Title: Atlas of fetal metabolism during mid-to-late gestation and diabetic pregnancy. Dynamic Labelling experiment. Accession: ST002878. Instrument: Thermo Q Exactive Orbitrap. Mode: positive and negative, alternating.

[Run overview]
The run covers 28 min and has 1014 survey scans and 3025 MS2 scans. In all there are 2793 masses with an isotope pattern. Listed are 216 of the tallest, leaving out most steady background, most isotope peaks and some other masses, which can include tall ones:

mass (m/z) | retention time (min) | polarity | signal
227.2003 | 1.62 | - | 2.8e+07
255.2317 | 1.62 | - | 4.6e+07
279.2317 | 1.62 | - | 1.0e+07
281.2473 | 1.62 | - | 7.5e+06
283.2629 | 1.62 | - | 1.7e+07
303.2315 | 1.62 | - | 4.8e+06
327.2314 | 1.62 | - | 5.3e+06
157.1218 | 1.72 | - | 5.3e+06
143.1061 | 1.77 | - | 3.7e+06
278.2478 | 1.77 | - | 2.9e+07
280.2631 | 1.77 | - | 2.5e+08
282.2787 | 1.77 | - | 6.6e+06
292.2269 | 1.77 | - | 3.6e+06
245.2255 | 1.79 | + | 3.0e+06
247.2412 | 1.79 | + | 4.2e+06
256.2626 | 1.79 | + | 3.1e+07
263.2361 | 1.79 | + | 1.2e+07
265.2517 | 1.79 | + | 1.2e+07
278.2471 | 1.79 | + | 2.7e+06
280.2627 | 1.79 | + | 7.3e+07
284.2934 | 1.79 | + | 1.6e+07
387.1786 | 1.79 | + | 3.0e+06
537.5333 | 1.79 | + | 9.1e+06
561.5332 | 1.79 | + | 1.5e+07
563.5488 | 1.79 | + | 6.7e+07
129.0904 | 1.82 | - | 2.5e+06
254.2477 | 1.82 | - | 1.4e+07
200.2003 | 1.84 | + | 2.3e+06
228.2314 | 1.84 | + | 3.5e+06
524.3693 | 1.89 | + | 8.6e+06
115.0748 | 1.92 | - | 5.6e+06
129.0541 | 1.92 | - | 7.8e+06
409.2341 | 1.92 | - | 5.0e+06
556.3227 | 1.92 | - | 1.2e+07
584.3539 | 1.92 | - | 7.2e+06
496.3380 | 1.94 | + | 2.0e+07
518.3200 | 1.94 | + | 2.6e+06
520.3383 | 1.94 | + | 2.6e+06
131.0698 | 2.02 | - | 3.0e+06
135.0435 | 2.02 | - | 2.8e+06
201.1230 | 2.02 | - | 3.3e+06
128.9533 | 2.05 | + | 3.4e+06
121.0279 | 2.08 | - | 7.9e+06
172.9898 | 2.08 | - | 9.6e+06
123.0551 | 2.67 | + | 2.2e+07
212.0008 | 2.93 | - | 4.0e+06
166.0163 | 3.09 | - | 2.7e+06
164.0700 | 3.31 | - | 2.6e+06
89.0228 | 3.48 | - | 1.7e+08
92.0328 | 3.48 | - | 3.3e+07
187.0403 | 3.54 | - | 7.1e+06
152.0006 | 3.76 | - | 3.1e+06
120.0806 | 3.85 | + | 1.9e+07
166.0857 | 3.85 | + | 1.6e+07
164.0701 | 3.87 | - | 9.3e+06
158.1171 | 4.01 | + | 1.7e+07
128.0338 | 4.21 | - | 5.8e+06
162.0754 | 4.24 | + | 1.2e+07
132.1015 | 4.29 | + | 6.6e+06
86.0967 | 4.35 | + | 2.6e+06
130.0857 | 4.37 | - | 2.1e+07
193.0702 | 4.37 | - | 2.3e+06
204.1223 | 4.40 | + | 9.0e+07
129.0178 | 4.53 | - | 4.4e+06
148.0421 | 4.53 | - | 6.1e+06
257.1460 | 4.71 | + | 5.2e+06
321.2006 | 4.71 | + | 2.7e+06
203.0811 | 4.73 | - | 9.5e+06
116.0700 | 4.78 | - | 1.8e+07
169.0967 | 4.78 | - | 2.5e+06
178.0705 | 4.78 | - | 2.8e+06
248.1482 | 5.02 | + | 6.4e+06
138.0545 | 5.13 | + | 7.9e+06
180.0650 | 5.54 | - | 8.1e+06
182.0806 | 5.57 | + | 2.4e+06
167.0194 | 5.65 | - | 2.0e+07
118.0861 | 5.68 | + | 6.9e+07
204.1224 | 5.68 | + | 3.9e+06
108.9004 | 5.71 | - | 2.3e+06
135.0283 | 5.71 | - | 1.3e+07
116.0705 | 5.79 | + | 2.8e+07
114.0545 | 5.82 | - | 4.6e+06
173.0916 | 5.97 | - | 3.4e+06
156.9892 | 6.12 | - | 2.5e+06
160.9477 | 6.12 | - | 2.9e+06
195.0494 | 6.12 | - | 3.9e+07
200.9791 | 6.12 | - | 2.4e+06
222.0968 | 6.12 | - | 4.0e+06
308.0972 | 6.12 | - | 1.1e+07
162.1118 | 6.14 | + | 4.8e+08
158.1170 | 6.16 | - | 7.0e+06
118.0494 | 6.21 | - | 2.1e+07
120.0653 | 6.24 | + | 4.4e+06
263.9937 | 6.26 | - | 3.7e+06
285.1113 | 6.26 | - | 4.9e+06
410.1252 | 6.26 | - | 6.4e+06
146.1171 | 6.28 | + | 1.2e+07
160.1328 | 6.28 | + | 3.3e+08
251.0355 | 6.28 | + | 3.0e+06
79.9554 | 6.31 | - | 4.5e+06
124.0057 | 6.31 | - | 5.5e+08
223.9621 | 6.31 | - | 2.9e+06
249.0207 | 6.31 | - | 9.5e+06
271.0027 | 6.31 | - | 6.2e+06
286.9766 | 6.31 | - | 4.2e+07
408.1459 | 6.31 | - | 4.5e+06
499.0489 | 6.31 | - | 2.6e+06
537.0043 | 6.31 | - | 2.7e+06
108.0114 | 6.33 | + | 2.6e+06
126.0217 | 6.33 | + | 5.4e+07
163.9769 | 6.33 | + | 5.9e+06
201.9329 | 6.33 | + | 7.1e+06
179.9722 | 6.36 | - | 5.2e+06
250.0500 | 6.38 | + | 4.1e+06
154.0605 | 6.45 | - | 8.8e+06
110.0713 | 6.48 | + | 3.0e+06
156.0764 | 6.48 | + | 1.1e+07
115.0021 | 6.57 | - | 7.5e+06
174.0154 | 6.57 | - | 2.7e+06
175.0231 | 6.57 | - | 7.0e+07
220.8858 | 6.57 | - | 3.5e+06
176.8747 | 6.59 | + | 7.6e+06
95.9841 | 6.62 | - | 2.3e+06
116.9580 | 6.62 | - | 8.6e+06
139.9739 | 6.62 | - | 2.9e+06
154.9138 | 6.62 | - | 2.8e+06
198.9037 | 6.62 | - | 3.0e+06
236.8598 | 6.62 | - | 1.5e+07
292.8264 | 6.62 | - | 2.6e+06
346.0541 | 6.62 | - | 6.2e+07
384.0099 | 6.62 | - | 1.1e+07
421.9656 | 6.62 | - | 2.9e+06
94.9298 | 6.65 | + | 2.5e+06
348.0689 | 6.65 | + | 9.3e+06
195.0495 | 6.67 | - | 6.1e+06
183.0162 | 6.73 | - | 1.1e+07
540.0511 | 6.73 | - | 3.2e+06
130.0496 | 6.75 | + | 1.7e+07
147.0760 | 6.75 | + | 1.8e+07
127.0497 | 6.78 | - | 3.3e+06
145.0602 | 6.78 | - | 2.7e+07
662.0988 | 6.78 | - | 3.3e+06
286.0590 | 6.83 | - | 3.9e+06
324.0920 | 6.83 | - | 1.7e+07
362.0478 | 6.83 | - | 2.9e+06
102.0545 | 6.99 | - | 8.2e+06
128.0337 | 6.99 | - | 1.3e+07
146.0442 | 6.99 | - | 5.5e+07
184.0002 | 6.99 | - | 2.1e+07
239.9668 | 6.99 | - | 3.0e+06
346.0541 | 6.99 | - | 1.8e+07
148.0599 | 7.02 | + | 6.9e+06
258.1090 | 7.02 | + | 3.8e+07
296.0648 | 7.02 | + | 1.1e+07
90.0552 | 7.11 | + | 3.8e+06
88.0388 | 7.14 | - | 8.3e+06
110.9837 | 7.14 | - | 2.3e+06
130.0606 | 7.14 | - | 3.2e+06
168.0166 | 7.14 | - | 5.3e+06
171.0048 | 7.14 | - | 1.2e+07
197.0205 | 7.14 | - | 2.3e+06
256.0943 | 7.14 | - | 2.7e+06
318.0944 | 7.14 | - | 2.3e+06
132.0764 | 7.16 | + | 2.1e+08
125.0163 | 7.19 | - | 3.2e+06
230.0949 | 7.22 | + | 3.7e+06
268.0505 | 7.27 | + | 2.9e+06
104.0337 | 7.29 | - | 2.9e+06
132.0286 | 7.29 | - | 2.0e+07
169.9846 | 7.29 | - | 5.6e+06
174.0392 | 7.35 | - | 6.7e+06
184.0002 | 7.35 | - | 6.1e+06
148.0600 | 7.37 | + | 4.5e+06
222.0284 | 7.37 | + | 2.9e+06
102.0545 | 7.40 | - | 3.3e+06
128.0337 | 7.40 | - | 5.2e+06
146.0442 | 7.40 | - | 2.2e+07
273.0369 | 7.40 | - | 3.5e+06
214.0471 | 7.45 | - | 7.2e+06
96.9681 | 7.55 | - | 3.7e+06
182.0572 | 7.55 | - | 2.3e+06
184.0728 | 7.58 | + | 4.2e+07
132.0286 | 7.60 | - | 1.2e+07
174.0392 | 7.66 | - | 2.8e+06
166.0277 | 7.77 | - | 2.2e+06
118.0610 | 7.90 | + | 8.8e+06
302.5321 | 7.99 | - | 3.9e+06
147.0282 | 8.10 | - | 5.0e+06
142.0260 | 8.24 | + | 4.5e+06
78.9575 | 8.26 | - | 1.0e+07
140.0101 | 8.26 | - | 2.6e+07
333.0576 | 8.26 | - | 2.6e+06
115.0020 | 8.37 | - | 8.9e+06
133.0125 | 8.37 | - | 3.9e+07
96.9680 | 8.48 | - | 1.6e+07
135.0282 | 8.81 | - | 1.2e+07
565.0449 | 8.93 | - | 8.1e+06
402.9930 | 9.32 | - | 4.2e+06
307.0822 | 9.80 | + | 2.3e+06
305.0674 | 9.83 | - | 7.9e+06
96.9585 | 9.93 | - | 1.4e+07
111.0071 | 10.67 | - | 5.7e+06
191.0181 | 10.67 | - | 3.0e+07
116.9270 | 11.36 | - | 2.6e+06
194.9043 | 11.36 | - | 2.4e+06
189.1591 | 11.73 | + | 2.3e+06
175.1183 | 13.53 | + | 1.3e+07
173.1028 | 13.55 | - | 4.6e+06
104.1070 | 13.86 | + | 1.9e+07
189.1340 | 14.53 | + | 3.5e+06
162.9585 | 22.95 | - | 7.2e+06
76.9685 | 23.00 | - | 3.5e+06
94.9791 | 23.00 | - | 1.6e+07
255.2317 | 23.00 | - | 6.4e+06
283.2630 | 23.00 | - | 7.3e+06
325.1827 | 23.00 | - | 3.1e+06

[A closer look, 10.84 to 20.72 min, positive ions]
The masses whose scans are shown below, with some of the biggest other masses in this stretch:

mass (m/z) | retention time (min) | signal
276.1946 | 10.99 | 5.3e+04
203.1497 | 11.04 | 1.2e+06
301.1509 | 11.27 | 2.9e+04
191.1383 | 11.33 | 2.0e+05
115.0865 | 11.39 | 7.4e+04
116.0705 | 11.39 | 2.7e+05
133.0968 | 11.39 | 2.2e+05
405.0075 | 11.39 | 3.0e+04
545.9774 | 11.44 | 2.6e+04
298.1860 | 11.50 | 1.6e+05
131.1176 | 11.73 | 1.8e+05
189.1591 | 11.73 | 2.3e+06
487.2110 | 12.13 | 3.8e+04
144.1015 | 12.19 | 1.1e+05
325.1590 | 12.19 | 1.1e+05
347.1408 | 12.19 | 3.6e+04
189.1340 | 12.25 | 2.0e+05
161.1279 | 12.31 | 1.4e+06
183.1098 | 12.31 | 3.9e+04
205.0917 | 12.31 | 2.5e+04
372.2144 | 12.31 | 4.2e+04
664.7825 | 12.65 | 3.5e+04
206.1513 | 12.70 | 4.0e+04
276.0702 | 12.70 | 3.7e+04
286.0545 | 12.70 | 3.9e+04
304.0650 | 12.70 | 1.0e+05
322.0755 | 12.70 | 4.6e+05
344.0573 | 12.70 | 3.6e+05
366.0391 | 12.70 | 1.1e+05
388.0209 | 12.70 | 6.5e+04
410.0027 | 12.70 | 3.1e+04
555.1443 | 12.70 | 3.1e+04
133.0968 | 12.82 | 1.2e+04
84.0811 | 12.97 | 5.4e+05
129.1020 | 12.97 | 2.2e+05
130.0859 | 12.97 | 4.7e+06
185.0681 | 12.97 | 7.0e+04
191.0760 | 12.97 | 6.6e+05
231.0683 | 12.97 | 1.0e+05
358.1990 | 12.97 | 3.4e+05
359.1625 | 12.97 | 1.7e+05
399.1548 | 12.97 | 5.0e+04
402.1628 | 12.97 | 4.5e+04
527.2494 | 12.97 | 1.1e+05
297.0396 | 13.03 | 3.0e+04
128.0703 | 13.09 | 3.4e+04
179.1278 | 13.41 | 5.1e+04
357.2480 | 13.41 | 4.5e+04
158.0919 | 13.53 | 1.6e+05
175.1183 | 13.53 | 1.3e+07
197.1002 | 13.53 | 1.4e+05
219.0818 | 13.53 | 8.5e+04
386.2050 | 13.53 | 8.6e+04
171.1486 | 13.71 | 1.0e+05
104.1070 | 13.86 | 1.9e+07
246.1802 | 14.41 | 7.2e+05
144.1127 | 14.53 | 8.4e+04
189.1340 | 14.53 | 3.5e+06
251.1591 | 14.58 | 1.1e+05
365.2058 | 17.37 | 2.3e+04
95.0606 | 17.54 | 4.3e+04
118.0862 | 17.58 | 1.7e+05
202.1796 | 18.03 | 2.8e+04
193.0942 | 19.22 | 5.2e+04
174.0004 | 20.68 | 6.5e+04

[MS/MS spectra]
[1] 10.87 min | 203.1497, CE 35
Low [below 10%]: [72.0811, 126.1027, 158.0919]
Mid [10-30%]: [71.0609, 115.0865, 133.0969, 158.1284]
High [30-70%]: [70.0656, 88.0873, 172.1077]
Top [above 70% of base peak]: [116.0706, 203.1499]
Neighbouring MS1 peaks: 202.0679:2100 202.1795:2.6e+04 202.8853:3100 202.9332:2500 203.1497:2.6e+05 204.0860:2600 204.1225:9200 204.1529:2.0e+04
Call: Level 2: Symmetric dimethylarginine | C8H18N4O2 | [M+H]+ | O=C(O)C(N)CCCNC(=NC)NC Could also be N,N-dimethylarginine (CN(C)C(=N)NCCCC(N)C(=O)O).
Assigned peaks: 70.0656 = C4H8N+; 71.0609 = C3H7N2+; 72.0811 = C4H10N+; 88.0873 = C3H10N3+; 115.0865 = C5H11N2O+ (C3H8N2O lost); 116.0706 = C5H10NO2+ (C3H9N3 lost); 126.1027 = C6H12N3+ (C2H7NO2 lost); 133.0969 = C5H13N2O2+ (C3H6N2 lost); 158.1284 = C7H16N3O+ (CH3NO lost); 172.1077 = C7H14N3O2+ (CH5N lost); 203.1499 = C8H19N4O2+ (precursor)

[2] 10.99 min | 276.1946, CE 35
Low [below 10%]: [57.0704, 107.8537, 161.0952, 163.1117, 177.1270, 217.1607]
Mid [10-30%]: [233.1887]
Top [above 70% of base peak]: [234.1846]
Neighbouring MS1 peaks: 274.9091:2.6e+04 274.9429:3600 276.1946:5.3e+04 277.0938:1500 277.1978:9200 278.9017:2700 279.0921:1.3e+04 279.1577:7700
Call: Ion formula C17H26NO2+; adduct and structure open.
Assigned peaks: 57.0704 = C4H9+; 177.1270 = C12H17O+ (C5H9NO lost); 233.1887 = C16H25O+ (HNCO lost); 234.1846 = C15H24NO+ (C2H2O lost)

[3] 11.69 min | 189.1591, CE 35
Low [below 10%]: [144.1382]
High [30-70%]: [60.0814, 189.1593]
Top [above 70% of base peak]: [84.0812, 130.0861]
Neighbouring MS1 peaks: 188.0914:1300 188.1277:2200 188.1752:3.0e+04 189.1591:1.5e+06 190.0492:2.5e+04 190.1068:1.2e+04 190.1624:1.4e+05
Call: Ion formula C9H21N2O2+; adduct and structure open. Class: Carboxylic acids and derivatives.
Assigned peaks: 60.0814 = C3H10N+; 84.0812 = C5H10N+; 130.0861 = C6H12NO2+ (C3H9N lost); 144.1382 = C8H18NO+ (CH3NO lost); 189.1593 = C9H21N2O2+ (precursor)

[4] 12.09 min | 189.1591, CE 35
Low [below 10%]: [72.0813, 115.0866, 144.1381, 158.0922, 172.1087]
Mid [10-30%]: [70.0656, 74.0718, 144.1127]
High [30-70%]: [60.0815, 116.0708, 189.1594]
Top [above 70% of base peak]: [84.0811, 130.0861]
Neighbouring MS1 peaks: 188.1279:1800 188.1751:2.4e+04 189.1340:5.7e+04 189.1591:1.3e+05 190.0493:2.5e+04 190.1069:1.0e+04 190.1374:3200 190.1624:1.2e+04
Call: Ion formula C9H21N2O2+; adduct and structure open. Class: Carboxylic acids and derivatives.
Assigned peaks: 60.0815 = C3H10N+; 70.0656 = C4H8N+; 72.0813 = C4H10N+; 84.0811 = C5H10N+; 115.0866 = C5H11N2O+ (C4H10O lost); 116.0708 = C5H10NO2+ (C4H11N lost); 130.0861 = C6H12NO2+ (C3H9N lost); 144.1381 = C8H18NO+ (CH3NO lost); 189.1594 = C9H21N2O2+ (precursor)

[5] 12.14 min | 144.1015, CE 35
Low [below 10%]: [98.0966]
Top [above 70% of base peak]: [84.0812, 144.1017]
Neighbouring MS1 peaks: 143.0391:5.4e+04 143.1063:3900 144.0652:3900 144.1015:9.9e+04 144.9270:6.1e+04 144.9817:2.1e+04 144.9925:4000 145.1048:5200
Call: Ion formula C7H14NO2+; adduct and structure open.
Assigned peaks: 84.0812 = C5H10N+ (C2H4O2 lost); 98.0966 = C6H12N+ (CH2O2 lost); 144.1017 = C7H14NO2+ (precursor)

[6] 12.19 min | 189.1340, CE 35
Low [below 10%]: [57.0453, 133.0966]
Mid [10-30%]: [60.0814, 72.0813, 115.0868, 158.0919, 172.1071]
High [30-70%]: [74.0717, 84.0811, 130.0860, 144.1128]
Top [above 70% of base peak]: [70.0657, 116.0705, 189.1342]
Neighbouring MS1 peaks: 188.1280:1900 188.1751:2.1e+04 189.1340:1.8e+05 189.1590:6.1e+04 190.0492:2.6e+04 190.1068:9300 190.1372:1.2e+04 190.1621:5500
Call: Formula C7H16N4O2, ion [M+H]+. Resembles Targinine (CNC(=N)NCCCC(N)C(=O)O) but not peak for peak; possibly an isomer.
Assigned peaks: 57.0453 = C2H5N2+; 70.0657 = C4H8N+; 72.0813 = C4H10N+; 115.0868 = C5H11N2O+ (C2H6N2O lost); 116.0705 = C5H10NO2+ (C2H7N3 lost); 133.0966 = C5H13N2O2+ (C2H4N2 lost); 144.1128 = C6H14N3O+ (CH3NO lost); 158.0919 = C6H12N3O2+ (CH5N lost); 172.1071 = C7H14N3O2+ (NH3 lost); 189.1342 = C7H17N4O2+ (precursor)

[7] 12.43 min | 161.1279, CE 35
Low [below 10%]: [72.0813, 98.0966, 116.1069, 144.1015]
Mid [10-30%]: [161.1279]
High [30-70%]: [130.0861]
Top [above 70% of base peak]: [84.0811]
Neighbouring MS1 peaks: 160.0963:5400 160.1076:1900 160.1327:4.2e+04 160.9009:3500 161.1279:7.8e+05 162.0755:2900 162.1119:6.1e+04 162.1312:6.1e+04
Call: C7H16N2O2, seen as [M+H]+. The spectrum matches N-Methyllysine, CNCCCCC(N)C(=O)O (MSI level 2).
Assigned peaks: 84.0811 = C5H10N+ (C2H7NO2 lost); 98.0966 = C6H12N+ (CH5NO2 lost); 116.1069 = C6H14NO+ (CH3NO lost); 130.0861 = C6H12NO2+ (CH5N lost); 144.1015 = C7H14NO2+ (NH3 lost); 161.1279 = C7H17N2O2+ (precursor)

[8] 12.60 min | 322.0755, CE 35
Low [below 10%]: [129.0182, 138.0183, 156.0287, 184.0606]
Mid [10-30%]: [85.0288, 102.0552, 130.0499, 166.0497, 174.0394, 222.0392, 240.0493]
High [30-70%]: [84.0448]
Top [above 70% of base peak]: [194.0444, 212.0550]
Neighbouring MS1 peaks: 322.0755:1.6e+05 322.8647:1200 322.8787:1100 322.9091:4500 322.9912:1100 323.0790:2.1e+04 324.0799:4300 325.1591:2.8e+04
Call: Ion C11H16NO10+, likely [M+H]+ of C11H15NO10; structure open. Class: Carboxylic acids and derivatives.
Assigned peaks: 84.0448 = C4H6NO+; 85.0288 = C4H5O2+; 102.0552 = C4H8NO2+; 129.0182 = C5H5O4+; 130.0499 = C5H8NO3+; 138.0183 = C6H4NO3+; 156.0287 = C6H6NO4+; 166.0497 = C8H8NO3+; 174.0394 = C6H8NO5+; 184.0606 = C8H10NO4+; 194.0444 = C9H8NO4+; 212.0550 = C9H10NO5+; 222.0392 = C10H8NO5+; 240.0493 = C10H10NO6+

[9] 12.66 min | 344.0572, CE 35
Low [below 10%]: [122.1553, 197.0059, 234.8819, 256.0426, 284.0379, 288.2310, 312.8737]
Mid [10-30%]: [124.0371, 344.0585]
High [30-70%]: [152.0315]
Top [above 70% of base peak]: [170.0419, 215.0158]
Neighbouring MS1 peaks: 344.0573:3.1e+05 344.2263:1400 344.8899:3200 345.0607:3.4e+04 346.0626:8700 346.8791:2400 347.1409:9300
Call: Comes out with scan 8, and the two masses fit one molecule, C11H15NO10, as [M+H]+ there and [M+Na]+ here. That would make the ion C11H15NNaO10+.
Possible structures for C11H15NO10 [M+Na]+ (probability): 16% O=C(O)CCC(NC(=O)CC(O)(CC(=O)O)C(=O)O)C(=O)O; 5% O=C(O)CCC(NC(=O)C(O)(CC(=O)O)CC(=O)O)C(=O)O; 5% NC(CCC(=O)OC(CC(=O)O)(CC(=O)O)C(=O)O)C(=O)O; 4% NC(CCC(=O)O)C(=O)OC(CC(=O)O)(CC(=O)O)C(=O)O; 70% something else
Assigned peaks: 124.0371 = C4H7NNaO2+; 152.0315 = C5H7NNaO3+; 170.0419 = C5H9NNaO4+; 197.0059 = C6H6NaO6+; 215.0158 = C6H8NaO7+; 256.0426 = C8H11NNaO7+ (C3H4O3 lost); 284.0379 = C9H11NNaO8+ (C2H4O2 lost); 344.0585 = C11H15NNaO10+ (precursor)

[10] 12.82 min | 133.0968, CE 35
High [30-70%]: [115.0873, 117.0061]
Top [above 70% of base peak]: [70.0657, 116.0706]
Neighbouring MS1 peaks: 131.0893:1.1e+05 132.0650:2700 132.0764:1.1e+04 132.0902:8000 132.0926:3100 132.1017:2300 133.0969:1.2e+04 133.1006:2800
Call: [M+H]+ of C5H12N2O2, probably Ornithine, NCCCC(N)C(=O)O. Class: Carboxylic acids and derivatives.
Possible structures for C5H12N2O2 [M+H]+ (probability): 81% Ornithine, NCCCC(N)C(=O)O; 19% something else
Assigned peaks: 70.0657 = C4H8N+ (CH5NO2 lost); 115.0873 = C5H11N2O+ (H2O lost); 116.0706 = C5H10NO2+ (NH3 lost)

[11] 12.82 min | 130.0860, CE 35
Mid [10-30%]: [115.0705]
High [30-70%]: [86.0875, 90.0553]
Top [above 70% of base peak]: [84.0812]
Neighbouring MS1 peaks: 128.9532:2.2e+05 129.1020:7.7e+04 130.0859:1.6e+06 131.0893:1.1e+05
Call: Ion formula C6H12NO2+; adduct and structure open.
Possible structures for C6H11NO2 [M+H]+ (probability): 22% 2-(prop-1-en-2-ylamino)propanoic acid, C=C(C)NC(C)C(=O)O; 4% cycloleucine, NC1(C(=O)O)CCCC1; 4% Pipecolic acid, O=C(O)C1CCCCN1; 70% something else
Assigned peaks: 84.0812 = C5H10N+ (CH2O2 lost); 90.0553 = C3H8NO2+ (C3H4 lost)

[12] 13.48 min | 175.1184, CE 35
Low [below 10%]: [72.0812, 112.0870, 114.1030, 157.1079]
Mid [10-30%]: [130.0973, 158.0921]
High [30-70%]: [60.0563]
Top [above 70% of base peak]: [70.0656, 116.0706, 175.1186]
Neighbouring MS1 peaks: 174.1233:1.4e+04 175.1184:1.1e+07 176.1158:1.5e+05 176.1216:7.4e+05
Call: [M+H]+ of Arginine (C6H14N4O2); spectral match. N=C(N)NCCCC(N)C(=O)O.
Assigned peaks: 70.0656 = C4H8N+; 72.0812 = C4H10N+; 112.0870 = C5H10N3+ (CH5NO2 lost); 114.1030 = C5H12N3+ (CH3NO2 lost); 116.0706 = C5H10NO2+ (piece *CCCC(N)C(=O)O); 130.0973 = C5H12N3O+ (CH3NO lost); 157.1079 = C6H13N4O+ (H2O lost); 158.0921 = C6H12N3O2+ (NH3 lost); 175.1186 = C6H15N4O2+ (precursor)

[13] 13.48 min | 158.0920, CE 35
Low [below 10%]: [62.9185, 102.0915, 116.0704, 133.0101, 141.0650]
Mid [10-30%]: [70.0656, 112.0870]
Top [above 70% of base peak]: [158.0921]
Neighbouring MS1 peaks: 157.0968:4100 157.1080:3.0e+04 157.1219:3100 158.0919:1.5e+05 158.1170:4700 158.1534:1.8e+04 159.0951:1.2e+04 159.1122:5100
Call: Comes out with scan 12, and the two masses fit one molecule, C6H14N4O2, as [M+H]+ there and [M+H-NH3]+ here. The ion is then C6H12N3O2+.
Assigned peaks: 70.0656 = C4H8N+ (C2H4N2O2 lost); 102.0915 = C5H12NO+ (CN2O lost); 112.0870 = C5H10N3+ (CH2O2 lost); 116.0704 = C5H10NO2+ (CH2N2 lost); 141.0650 = C6H9N2O2+ (NH3 lost); 158.0921 = C6H12N3O2+ (precursor)

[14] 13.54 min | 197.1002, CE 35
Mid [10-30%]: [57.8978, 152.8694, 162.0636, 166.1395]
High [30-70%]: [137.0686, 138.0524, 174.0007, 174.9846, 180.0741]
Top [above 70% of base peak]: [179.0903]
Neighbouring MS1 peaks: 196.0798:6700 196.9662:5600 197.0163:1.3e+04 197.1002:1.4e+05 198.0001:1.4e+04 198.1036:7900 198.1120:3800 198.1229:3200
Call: Elutes with scan 12, and the two masses fit one molecule, C6H14N4O2, as [M+H]+ there and [M+Na]+ here. Level 3: C6H14N4O2 | [M+Na]+ | Arginine or isomer | NC(CCCNC(=N)N)C(=O)O. (Organic acids and derivatives > Carboxylic acids and derivatives).
Assigned peaks: 137.0686 = C5H10N2NaO+ (CH4N2O lost); 138.0524 = C5H9NNaO2+ (CH5N3 lost); 179.0903 = C6H12N4NaO+ (H2O lost); 180.0741 = C6H11N3NaO2+ (NH3 lost)

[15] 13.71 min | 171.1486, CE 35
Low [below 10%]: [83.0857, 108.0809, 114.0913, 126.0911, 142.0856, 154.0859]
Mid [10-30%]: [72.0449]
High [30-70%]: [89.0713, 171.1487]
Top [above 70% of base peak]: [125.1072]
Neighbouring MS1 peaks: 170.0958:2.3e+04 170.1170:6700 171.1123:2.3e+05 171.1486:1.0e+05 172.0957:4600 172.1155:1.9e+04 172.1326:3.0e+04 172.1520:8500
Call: Ion C9H19N2O+, likely [M+H]+ of C9H18N2O; structure open. The spectrum may be mixed.
Assigned peaks: 72.0449 = C3H6NO+ (C6H13N lost); 83.0857 = C6H11+ (C3H8N2O lost); 89.0713 = C3H9N2O+ (C6H10 lost); 114.0913 = C6H12NO+ (C3H7N lost); 125.1072 = C7H13N2+ (C2H6O lost); 126.0911 = C7H12NO+ (C2H7N lost); 171.1487 = C9H19N2O+ (precursor)

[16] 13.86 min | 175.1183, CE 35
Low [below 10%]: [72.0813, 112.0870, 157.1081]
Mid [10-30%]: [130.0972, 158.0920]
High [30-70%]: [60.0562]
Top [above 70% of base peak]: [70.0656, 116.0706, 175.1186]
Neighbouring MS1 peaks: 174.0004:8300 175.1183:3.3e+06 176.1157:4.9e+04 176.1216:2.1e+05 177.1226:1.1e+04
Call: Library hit: Arginine; C6H14N4O2; [M+H]+; N=C(N)NCCCC(N)C(=O)O. Isomers are not excluded.
Assigned peaks: 70.0656 = C4H8N+; 72.0813 = C4H10N+; 112.0870 = C5H10N3+ (CH5NO2 lost); 116.0706 = C5H10NO2+ (piece *CCCC(N)C(=O)O); 130.0972 = C5H12N3O+ (CH3NO lost); 157.1081 = C6H13N4O+ (H2O lost); 158.0920 = C6H12N3O2+ (NH3 lost); 175.1186 = C6H15N4O2+ (precursor)

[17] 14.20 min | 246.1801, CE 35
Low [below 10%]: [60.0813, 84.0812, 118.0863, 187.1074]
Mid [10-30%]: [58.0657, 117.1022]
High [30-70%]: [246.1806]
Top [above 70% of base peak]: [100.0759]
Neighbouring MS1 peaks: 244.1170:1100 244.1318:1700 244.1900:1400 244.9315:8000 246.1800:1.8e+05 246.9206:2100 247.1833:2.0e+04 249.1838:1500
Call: Ion C11H24N3O3+, likely [M]+ of C11H24N3O3; structure open. Class: Carboxylic acids and derivatives.
Possible structures for C11H24N3O3 [M]+ (probability): 22% C[N+](C)(C)CC(=O)NCCCCC(N)C(=O)O; 12% C[N+](C)(C)CC(=O)NC(CCCCN)C(=O)O (in silico); 66% something else
Assigned peaks: 58.0657 = C3H8N+; 100.0759 = C5H10NO+; 117.1022 = C5H13N2O+; 118.0863 = C5H12NO2+; 246.1806 = C11H24N3O3+ (precursor)

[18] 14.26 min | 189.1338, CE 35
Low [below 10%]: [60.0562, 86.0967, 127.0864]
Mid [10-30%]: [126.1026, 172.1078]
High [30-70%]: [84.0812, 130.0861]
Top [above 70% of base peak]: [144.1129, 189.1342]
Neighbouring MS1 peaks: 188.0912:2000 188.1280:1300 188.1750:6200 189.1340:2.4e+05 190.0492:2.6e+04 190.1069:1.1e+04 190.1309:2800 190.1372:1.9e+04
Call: C7H16N4O2, seen as [M+H]+. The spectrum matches Homoarginine, N=C(N)NCCCCC(N)C(=O)O (MSI level 2). No standard was run, so an isomer is possible.
Assigned peaks: 84.0812 = C5H10N+; 86.0967 = C5H12N+; 126.1026 = C6H12N3+ (CH5NO2 lost); 127.0864 = C6H11N2O+ (CH6N2O lost); 130.0861 = C6H12NO2+ (piece *CCCCC(N)C(=O)O); 144.1129 = C6H14N3O+ (CH3NO lost); 172.1078 = C7H14N3O2+ (NH3 lost); 189.1342 = C7H17N4O2+ (precursor)

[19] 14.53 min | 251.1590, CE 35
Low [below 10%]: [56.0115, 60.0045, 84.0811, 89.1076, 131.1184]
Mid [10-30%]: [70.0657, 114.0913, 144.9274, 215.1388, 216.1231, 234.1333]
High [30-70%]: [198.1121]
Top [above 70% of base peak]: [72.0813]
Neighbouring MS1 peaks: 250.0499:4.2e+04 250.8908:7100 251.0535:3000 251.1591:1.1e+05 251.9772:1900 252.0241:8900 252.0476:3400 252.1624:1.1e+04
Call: Ion C10H23N2O5+, likely [M+H]+ of C10H22N2O5; structure open. Class: Organooxygen compounds.
Possible structures for C10H22N2O5 [M+H]+ (probability): 5% NCCCCNCC(=O)C(O)C(O)C(O)CO (in silico); 4% NCCCCNC1C(O)OC(CO)C(O)C1O (in silico); 4% NCCCCNCC1(O)OC(CO)C(O)C1O (in silico); 3% NCCCCNC(C=O)C(O)C(O)C(O)CO (in silico); 84% something else
Assigned peaks: 70.0657 = C4H8N+; 72.0813 = C4H10N+; 84.0811 = C5H10N+; 89.1076 = C4H13N2+; 114.0913 = C6H12NO+; 131.1184 = C6H15N2O+; 198.1121 = C10H16NO3+ (2 H2O + NH3 lost); 215.1388 = C10H19N2O3+ (2 H2O lost); 216.1231 = C10H18NO4+ (H2O + NH3 lost); 234.1333 = C10H20NO5+ (NH3 lost)

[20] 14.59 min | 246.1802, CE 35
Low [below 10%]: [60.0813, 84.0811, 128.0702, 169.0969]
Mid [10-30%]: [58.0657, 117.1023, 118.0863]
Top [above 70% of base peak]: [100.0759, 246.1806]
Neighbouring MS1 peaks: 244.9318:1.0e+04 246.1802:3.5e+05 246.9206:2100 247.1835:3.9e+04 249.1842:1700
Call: Ion C11H24N3O3+, likely [M]+ of C11H24N3O3; structure open. Class: Carboxylic acids and derivatives.
Possible structures for C11H24N3O3 [M]+ (probability): 22% C[N+](C)(C)CC(=O)NCCCCC(N)C(=O)O; 12% C[N+](C)(C)CC(=O)NC(CCCCN)C(=O)O (in silico); 66% something else
Assigned peaks: 58.0657 = C3H8N+; 60.0813 = C3H10N+; 100.0759 = C5H10NO+; 117.1023 = C5H13N2O+; 118.0863 = C5H12NO2+; 246.1806 = C11H24N3O3+ (precursor)

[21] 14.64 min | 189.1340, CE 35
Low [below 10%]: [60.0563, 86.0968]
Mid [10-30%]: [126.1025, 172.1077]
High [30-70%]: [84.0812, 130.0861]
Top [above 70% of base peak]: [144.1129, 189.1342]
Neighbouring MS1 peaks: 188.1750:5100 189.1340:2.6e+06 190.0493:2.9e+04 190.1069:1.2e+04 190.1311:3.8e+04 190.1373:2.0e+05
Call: Level 2: Homoarginine | C7H16N4O2 | [M+H]+ | N=C(N)NCCCCC(N)C(=O)O A positional isomer or stereoisomer could give the same spectrum.
Assigned peaks: 84.0812 = C5H10N+; 86.0968 = C5H12N+; 126.1025 = C6H12N3+ (CH5NO2 lost); 130.0861 = C6H12NO2+ (piece *CCCCC(N)C(=O)O); 144.1129 = C6H14N3O+ (CH3NO lost); 172.1077 = C7H14N3O2+ (NH3 lost); 189.1342 = C7H17N4O2+ (precursor)

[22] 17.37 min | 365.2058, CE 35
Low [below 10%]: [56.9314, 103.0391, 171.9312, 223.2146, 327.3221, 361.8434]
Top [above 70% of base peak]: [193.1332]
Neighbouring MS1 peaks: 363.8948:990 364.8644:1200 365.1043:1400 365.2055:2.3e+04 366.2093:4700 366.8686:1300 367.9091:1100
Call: Low-mass fragments fit 103.0391 C4H7O3+. Formula candidates: C19H29N2O5+ 0.20. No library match.

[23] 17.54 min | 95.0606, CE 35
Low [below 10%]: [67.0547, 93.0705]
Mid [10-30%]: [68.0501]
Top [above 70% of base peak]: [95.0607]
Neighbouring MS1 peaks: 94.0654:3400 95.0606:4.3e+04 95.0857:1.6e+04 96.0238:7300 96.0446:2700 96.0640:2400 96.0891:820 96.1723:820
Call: Ion C5H7N2+, likely [M+H]+ of C5H6N2; structure open.
Possible structures for C5H6N2 [M+H]+ (probability): 37% 2-methylpyrazine, Cc1cnccn1; 63% something else
Assigned peaks: 68.0501 = C4H6N+ (HCN lost); 95.0607 = C5H7N2+ (precursor)

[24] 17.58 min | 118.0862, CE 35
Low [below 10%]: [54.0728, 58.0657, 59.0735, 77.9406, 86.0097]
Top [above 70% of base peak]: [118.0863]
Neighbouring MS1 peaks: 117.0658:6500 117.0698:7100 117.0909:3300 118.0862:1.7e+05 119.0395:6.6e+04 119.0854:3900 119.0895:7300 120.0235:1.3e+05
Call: Ion formula C5H12NO2+; adduct and structure open. Class: Carboxylic acids and derivatives.
Assigned peaks: 58.0657 = C3H8N+ (C2H4O2 lost); 118.0863 = C5H12NO2+ (precursor)

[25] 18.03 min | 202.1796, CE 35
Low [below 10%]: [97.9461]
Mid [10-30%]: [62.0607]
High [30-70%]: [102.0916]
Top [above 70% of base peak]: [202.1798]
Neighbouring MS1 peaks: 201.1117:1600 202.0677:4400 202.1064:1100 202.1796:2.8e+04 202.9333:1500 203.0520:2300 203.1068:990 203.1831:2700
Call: Ion formula C11H24NO2+; adduct and structure open.
Possible structures for C11H23NO2 [M+H]+ (probability): 46% 4-Hydroxy-1-(2-hydroxyethyl)-2,2,6,6-tetramethylpiperidine, CC1(C)CC(O)CC(C)(C)N1CCO; 54% something else
Assigned peaks: 62.0607 = C2H8NO+; 102.0916 = C5H12NO+; 202.1798 = C11H24NO2+ (precursor)

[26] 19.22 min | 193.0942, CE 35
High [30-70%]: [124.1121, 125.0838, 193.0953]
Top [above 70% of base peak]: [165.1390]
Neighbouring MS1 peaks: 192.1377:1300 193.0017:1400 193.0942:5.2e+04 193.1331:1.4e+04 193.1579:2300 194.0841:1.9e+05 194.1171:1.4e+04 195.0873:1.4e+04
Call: Ion formula C8H14N2NaO2+; adduct and structure open. This ion alone may not settle the call.

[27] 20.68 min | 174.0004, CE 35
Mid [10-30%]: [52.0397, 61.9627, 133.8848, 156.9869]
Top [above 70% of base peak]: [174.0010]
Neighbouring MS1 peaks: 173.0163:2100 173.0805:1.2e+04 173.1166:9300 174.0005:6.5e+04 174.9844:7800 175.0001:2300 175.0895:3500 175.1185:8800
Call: Likely inorganic or metal-containing ion.

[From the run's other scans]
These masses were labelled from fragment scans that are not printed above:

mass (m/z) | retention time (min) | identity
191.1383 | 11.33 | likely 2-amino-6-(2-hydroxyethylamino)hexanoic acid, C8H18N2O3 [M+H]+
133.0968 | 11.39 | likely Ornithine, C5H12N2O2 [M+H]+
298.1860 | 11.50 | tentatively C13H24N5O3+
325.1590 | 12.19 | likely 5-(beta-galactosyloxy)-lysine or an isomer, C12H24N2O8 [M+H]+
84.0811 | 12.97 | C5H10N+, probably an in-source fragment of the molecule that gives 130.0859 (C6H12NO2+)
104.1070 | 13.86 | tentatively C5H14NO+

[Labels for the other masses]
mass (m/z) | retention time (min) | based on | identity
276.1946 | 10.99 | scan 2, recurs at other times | C17H26NO2+ (perhaps background, or a peak's tail)
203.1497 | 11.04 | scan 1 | putatively Symmetric dimethylarginine or an isomer, C8H18N4O2 [M+H]+
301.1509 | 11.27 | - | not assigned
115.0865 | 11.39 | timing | probably [M+H-H2O]+ of the molecule that gives 133.0968 (likely Ornithine)
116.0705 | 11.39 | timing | probably [M+H-NH3]+ of the molecule that gives 133.0968 (likely Ornithine)
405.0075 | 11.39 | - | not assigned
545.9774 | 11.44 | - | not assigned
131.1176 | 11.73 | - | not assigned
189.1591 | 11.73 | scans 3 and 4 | C9H21N2O2+
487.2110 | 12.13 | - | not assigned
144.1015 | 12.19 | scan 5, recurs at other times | C7H14NO2+ (perhaps background, or a peak's tail)
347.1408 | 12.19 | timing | probably [M+Na]+ of the molecule that gives 325.1590 (likely 5-(beta-galactosyloxy)-lysine or an isomer)
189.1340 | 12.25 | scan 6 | tentatively Targinine or an isomer, C7H16N4O2 [M+H]+
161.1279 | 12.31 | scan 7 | putatively N-Methyllysine, C7H16N2O2 [M+H]+
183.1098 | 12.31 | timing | probably [M+Na]+ of the molecule that gives 161.1279 (putatively N-Methyllysine)
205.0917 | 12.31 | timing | probably [M+2Na-H]+ of the molecule that gives 161.1279 (putatively N-Methyllysine)
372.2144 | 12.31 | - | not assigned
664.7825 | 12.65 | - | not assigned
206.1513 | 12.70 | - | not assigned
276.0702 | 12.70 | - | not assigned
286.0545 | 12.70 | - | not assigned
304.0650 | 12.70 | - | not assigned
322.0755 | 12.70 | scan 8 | probably C11H15NO10 [M+H]+
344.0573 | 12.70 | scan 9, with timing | probably [M+Na]+ of the molecule that gives 322.0755 (C11H15NO10)
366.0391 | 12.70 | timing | probably [M+2Na-H]+ of the molecule that gives 322.0755 (C11H15NO10)
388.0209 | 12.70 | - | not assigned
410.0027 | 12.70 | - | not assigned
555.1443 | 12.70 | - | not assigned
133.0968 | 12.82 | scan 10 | likely Ornithine, C5H12N2O2 [M+H]+
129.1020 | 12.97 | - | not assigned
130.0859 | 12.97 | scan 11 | C6H12NO2+
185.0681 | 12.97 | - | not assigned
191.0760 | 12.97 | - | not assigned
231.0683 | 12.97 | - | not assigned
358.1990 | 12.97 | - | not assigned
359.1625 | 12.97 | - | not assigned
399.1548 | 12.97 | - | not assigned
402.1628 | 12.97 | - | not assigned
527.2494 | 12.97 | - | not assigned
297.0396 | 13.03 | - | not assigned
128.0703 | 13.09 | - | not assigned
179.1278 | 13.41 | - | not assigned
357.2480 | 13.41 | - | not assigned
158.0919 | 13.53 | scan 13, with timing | probably [M+H-NH3]+ of the molecule that gives 175.1183 (putatively Arginine)
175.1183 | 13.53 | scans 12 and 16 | putatively Arginine, C6H14N4O2 [M+H]+
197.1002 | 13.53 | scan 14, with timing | probably [M+Na]+ of the molecule that gives 175.1183 (putatively Arginine)
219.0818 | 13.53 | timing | probably [M+2Na-H]+ of the molecule that gives 175.1183 (putatively Arginine)
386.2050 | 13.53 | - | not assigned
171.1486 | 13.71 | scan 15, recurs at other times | probably C9H18N2O [M+H]+ (the spectrum may be mixed) (perhaps background, or a peak's tail)
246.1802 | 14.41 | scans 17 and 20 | probably C11H24N3O3 [M]+
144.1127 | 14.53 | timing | probably an in-source fragment of the molecule that gives 189.1340 (putatively Homoarginine)
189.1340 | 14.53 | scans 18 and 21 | putatively Homoarginine, C7H16N4O2 [M+H]+
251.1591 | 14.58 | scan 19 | probably C10H22N2O5 [M+H]+
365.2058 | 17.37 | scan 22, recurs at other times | not assigned (perhaps background, or a peak's tail)
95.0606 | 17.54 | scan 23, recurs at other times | probably C5H6N2 [M+H]+ (perhaps background, or a peak's tail)
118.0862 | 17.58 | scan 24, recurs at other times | C5H12NO2+ (perhaps background, or a peak's tail)
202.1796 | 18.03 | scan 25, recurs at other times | C11H24NO2+ (perhaps background, or a peak's tail)
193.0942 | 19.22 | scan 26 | probably C8H14N2NaO2+
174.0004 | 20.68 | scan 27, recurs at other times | probably an inorganic or metal-containing ion (perhaps background, or a peak's tail)

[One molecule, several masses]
- At 11.39 min, 3 masses probably come from one molecule, likely Ornithine (C5H12N2O2): 133.0968 [M+H]+, 115.0865 [M+H-H2O]+ and 116.0705 [M+H-NH3]+.
- At 12.19 min, 2 masses probably come from one molecule, likely 5-(beta-galactosyloxy)-lysine or an isomer (C12H24N2O8): 325.1590 [M+H]+ and 347.1408 [M+Na]+.
- At 12.31 min, 3 masses probably come from one molecule, putatively N-Methyllysine (C7H16N2O2): 161.1279 [M+H]+, 183.1098 [M+Na]+ and 205.0917 [M+2Na-H]+.
- At 12.70 min, 3 masses probably come from one molecule, C11H15NO10: 322.0755 [M+H]+, 344.0573 [M+Na]+ and 366.0391 [M+2Na-H]+.
- At 13.53 min, 4 masses probably come from one molecule, putatively Arginine (C6H14N4O2): 175.1183 [M+H]+, 197.1002 [M+Na]+, 219.0818 [M+2Na-H]+ and 158.0919 [M+H-NH3]+.
- At 14.53 min, 2 masses probably come from one molecule, putatively Homoarginine (C7H16N4O2): 189.1340 [M+H]+ and 144.1127 fragment.